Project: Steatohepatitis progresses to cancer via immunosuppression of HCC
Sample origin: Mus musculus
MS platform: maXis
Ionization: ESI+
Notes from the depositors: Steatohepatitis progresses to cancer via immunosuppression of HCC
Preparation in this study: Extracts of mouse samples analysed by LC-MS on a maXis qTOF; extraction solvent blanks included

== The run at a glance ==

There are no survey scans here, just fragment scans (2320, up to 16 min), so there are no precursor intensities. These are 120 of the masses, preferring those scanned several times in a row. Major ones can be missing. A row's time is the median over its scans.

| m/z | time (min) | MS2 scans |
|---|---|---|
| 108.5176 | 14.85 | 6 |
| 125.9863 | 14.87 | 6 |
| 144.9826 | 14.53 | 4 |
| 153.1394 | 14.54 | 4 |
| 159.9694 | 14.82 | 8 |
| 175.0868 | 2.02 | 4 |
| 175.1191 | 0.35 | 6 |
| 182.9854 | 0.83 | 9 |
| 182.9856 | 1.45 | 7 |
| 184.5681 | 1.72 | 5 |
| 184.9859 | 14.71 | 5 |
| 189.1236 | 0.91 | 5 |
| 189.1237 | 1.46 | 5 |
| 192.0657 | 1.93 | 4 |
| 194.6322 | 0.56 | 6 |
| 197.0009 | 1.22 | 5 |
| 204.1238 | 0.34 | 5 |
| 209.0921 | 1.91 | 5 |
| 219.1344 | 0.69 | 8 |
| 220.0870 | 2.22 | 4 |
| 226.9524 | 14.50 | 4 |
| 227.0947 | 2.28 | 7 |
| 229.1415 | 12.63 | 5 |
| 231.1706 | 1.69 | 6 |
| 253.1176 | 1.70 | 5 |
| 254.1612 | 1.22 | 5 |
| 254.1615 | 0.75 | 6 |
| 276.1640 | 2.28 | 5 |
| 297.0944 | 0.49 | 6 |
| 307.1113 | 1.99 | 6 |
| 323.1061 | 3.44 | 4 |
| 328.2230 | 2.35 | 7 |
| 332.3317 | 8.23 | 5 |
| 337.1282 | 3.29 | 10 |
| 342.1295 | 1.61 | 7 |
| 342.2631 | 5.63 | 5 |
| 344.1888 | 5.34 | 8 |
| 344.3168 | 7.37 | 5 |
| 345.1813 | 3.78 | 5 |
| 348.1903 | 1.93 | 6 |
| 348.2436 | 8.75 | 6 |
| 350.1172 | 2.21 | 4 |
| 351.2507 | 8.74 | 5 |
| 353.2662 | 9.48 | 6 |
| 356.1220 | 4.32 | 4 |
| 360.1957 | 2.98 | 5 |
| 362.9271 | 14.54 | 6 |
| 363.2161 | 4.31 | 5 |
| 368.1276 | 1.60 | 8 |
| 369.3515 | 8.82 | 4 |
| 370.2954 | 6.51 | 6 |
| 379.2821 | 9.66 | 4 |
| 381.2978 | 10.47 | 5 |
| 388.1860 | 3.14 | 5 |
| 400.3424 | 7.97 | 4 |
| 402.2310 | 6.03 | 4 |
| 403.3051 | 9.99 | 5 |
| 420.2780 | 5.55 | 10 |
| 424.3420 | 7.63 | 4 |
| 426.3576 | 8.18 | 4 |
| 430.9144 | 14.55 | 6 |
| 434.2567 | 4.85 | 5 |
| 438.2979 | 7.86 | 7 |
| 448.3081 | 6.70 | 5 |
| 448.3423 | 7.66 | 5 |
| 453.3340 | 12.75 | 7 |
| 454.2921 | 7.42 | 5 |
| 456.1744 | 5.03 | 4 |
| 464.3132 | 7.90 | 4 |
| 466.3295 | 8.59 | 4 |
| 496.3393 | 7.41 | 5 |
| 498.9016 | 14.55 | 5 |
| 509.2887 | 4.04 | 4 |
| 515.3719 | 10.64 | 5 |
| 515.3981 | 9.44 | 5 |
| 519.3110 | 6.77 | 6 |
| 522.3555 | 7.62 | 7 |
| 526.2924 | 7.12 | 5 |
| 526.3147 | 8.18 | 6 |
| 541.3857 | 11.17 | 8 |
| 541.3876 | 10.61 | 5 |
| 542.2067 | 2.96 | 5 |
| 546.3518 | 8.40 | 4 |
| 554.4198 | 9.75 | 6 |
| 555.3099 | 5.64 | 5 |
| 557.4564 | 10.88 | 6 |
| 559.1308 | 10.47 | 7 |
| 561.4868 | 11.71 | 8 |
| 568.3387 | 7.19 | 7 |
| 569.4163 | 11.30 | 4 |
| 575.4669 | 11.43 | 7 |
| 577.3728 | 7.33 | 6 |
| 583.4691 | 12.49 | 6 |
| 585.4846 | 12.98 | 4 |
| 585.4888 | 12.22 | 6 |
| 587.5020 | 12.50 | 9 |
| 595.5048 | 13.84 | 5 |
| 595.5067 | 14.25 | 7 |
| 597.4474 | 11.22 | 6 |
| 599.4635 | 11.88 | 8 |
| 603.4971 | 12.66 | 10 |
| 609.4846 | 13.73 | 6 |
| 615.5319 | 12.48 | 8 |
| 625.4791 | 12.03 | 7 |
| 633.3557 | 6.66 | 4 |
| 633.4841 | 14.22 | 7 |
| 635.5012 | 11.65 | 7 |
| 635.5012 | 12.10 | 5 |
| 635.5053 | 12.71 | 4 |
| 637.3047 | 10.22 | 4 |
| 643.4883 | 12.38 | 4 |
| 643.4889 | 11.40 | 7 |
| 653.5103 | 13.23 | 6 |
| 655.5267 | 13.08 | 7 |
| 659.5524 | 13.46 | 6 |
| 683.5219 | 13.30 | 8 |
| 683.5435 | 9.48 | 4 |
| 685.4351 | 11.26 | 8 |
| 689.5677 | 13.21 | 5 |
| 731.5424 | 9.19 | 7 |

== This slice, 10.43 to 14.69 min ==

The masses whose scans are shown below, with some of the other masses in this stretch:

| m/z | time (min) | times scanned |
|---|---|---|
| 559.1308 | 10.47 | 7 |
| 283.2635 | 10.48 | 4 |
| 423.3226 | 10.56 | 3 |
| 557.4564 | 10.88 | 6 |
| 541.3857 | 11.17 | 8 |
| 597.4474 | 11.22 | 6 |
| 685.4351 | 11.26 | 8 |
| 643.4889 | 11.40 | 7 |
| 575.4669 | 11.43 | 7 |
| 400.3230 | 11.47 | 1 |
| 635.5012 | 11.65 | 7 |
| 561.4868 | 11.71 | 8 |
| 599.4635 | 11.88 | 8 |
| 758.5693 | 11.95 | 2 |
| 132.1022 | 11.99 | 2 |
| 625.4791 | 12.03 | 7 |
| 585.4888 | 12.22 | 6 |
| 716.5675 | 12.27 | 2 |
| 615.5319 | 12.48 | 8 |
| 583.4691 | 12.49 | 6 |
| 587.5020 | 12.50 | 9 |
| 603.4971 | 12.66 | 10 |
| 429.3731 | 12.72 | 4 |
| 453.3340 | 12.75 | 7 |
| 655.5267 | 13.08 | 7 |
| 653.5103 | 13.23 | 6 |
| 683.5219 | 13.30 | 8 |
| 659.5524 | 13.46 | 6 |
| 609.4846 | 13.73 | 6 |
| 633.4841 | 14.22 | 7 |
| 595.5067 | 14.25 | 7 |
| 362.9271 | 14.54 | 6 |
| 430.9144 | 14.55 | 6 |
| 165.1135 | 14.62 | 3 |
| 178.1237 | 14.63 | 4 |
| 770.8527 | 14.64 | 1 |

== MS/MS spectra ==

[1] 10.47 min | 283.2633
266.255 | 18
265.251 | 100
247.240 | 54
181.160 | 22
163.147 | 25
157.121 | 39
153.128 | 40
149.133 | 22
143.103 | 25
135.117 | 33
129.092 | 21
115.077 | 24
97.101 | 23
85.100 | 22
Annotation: Ion formula C18H35O2+; adduct and structure open. Likely class: Fatty Acyls.
Fragment ions:
  m/z 265.251 C18H33O+ loss of H2O
  m/z 247.240 C18H31+ loss of 2 H2O
  m/z 181.160 C12H21O+
  m/z 157.121 C9H17O2+
  m/z 153.128 C10H17O+
  m/z 149.133 C11H17+
  m/z 135.117 C10H15+
  m/z 129.092 C7H13O2+
  m/z 115.077 C6H11O2+
  m/z 97.101 C7H13+
  m/z 85.100 C6H13+

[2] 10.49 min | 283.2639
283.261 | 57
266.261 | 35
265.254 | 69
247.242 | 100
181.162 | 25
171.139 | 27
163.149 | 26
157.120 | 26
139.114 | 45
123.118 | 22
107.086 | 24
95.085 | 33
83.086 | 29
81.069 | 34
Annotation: Ion formula C18H35O2+; adduct and structure open.
Fragment ions:
  m/z 265.254 C18H33O+ loss of H2O
  m/z 247.242 C18H31+ loss of 2 H2O
  m/z 171.139 C10H19O2+
  m/z 107.086 C8H11+
  m/z 95.085 C7H11+
  m/z 83.086 C6H11+
  m/z 81.069 C6H9+

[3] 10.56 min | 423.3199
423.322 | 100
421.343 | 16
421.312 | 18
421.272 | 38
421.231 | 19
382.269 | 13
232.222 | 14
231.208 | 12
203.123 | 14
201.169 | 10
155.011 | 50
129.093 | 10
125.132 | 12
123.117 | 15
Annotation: Best ion formula, uncertain: C27H44NaO2+. This ion alone may not settle the call.

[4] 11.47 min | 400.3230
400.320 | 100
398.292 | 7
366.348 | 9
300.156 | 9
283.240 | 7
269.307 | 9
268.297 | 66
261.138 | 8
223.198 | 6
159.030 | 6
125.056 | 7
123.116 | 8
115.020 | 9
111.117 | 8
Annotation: Ion C23H46NO2S+, likely [M+H]+ of C23H45NO2S; structure open. This scan alone may not settle the call.
Fragment ions:
  m/z 400.320 C23H46NO2S+ (precursor)
  m/z 268.297 C18H38N+
  m/z 123.116 C9H15+
  m/z 115.020 C5H7OS+
  m/z 111.117 C8H15+

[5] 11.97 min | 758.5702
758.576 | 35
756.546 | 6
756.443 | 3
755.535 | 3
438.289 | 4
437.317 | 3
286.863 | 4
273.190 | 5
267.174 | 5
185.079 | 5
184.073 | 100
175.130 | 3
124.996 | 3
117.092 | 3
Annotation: PC 34:2, C42H80NO8P, [M+H]+; phosphatidylcholine by its class-specific fragments. Sum composition; the individual chains are not resolved.
Fragment ions:
  m/z 758.576 C42H81NO8P+ (precursor)
  m/z 184.073 C5H15NO4P+

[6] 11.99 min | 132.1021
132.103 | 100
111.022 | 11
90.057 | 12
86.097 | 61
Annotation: Ion C6H14NO2+, likely [M+H]+ of C6H13NO2; structure open. Likely class: Carboxylic acids and derivatives.
Fragment ions:
  m/z 132.103 C6H14NO2+ (precursor)
  m/z 86.097 C5H12N+ loss of CH2O2

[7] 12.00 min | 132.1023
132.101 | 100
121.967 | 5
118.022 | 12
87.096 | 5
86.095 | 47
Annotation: Ion C6H14NO2+, likely [M+H]+ of C6H13NO2; structure open. Likely class: Carboxylic acids and derivatives.
Structure candidates for C6H13NO2 [M+H]+, most likely first:
  34% Leucine, CC(C)CC(N)C(=O)O
  4% Isoleucine, CCC(C)C(N)C(=O)O
  62% none of these
Fragment ions:
  m/z 132.101 C6H14NO2+ (precursor)
  m/z 86.095 C5H12N+ loss of CH2O2

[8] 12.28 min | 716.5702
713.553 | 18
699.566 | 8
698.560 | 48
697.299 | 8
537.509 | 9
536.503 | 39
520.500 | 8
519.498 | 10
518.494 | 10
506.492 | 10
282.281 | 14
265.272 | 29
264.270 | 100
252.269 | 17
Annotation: [M+H]+ of C40H77NO9. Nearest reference: HexCer 34:1;O3; the fit is partial. Belongs to hexosylceramide.
Fragment ions:
  m/z 698.560 C40H76NO8+ loss of H2O
  m/z 536.503 C34H66NO3+
  m/z 506.492 C33H64NO2+
  m/z 282.281 C18H36NO+
  m/z 264.270 C18H34N+
  m/z 252.269 C17H34N+

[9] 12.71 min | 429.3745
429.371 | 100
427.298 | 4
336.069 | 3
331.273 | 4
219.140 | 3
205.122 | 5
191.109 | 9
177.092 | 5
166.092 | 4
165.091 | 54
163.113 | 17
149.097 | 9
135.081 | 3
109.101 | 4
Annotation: Ion formula C29H49O2+; adduct and structure open. Likely class: Prenol lipids.
Structure candidates for C29H48O2 [M+H]+, most likely first:
  26% Cc1c(C)c2c(c(C)c1O)CCC(C)(C=CCC(C)CCCC(C)CCCC(C)C)O2
  74% none of these
Fragment ions:
  m/z 429.371 C29H49O2+ (precursor)
  m/z 205.122 C13H17O2+
  m/z 191.109 C12H15O2+
  m/z 177.092 C11H13O2+
  m/z 165.091 C10H13O2+
  m/z 149.097 C10H13O+
  m/z 135.081 C9H11O+
  m/z 109.101 C8H13+

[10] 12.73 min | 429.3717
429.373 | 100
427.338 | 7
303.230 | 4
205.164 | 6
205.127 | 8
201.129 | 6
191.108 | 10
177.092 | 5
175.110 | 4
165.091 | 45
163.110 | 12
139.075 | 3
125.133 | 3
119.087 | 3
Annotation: Ion formula C29H49O2+; adduct and structure open.
Fragment ions:
  m/z 429.373 C29H49O2+ (precursor)
  m/z 303.230 C20H31O2+
  m/z 201.129 C14H17O+
  m/z 191.108 C12H15O2+
  m/z 177.092 C11H13O2+
  m/z 175.110 C12H15O+
  m/z 165.091 C10H13O2+
  m/z 163.110 C11H15O+
  m/z 139.075 C8H11O2+
  m/z 125.133 C9H17+
  m/z 119.087 C9H11+

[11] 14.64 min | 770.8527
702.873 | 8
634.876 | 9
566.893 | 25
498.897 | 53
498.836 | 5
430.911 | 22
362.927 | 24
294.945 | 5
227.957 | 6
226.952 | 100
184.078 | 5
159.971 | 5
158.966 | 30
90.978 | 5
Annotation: Reads as salt cluster ion.

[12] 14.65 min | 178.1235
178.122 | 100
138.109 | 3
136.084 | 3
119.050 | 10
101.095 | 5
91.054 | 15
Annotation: Ion formula C11H16NO+; adduct and structure open.
Fragment ions:
  m/z 178.122 C11H16NO+ (precursor)
  m/z 119.050 C8H7O+ loss of C3H9N
  m/z 101.095 C6H13O+ loss of C5H3N
  m/z 91.054 C7H7+ loss of C4H9NO

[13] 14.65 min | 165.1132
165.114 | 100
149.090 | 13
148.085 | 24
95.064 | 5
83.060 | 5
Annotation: Ion C8H13N4+, likely [M+H]+ of C8H12N4; structure open.
Structure candidates for C8H12N4 [M+H]+, most likely first:
  7% (2-cyclopropyl-6-methylpyrimidin-4-yl)hydrazine, Cc1cc(NN)nc(C2CC2)n1
  3% (6-methyl-5,6-dihydroimidazo[1,2-a]pyridin-3-yl)hydrazine, CC1C=Cc2ncc(NN)n2C1
  90% none of these
Fragment ions:
  m/z 165.114 C8H13N4+ (precursor)
  m/z 148.085 C8H10N3+ loss of NH3
  m/z 83.060 C4H7N2+ loss of C4H6N2

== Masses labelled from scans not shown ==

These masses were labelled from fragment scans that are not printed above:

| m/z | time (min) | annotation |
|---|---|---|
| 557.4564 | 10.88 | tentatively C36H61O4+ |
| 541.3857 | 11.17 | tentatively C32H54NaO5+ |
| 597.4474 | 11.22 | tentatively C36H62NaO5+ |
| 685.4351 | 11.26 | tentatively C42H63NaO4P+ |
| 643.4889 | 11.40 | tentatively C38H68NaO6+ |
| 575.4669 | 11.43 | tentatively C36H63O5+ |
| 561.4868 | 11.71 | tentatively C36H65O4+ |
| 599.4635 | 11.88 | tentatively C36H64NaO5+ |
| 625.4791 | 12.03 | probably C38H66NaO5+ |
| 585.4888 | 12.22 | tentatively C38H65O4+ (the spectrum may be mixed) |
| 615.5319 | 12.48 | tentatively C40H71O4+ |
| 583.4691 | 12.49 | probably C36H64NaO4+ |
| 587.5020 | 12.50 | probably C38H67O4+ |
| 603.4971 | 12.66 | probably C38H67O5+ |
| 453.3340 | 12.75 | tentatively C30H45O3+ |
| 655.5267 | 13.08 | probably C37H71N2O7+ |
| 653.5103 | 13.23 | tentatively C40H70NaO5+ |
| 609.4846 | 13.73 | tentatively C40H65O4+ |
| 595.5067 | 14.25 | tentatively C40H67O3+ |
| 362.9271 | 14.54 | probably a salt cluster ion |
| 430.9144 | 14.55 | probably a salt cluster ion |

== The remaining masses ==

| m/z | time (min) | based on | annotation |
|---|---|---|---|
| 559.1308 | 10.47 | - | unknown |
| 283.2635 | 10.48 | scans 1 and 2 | C18H35O2+ |
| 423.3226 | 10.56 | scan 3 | tentatively C27H44NaO2+ |
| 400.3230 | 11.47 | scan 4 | probably C23H45NO2S [M+H]+ |
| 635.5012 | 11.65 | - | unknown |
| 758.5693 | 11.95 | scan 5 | PC 34:2, C42H80NO8P [M+H]+ |
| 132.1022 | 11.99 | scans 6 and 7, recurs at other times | probably C6H13NO2 [M+H]+ (perhaps background, or a peak's tail) |
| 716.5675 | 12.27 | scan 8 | tentatively HexCer 34:1;O3 or an isomer, C40H77NO9 [M+H]+ |
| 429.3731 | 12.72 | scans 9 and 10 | C29H49O2+ |
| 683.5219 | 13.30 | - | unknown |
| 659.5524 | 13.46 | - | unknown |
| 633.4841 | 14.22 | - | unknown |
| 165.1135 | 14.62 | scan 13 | probably C8H12N4 [M+H]+ |
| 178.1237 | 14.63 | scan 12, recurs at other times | C11H16NO+ (perhaps background, or a peak's tail) |
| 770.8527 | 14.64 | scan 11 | probably a salt cluster ion |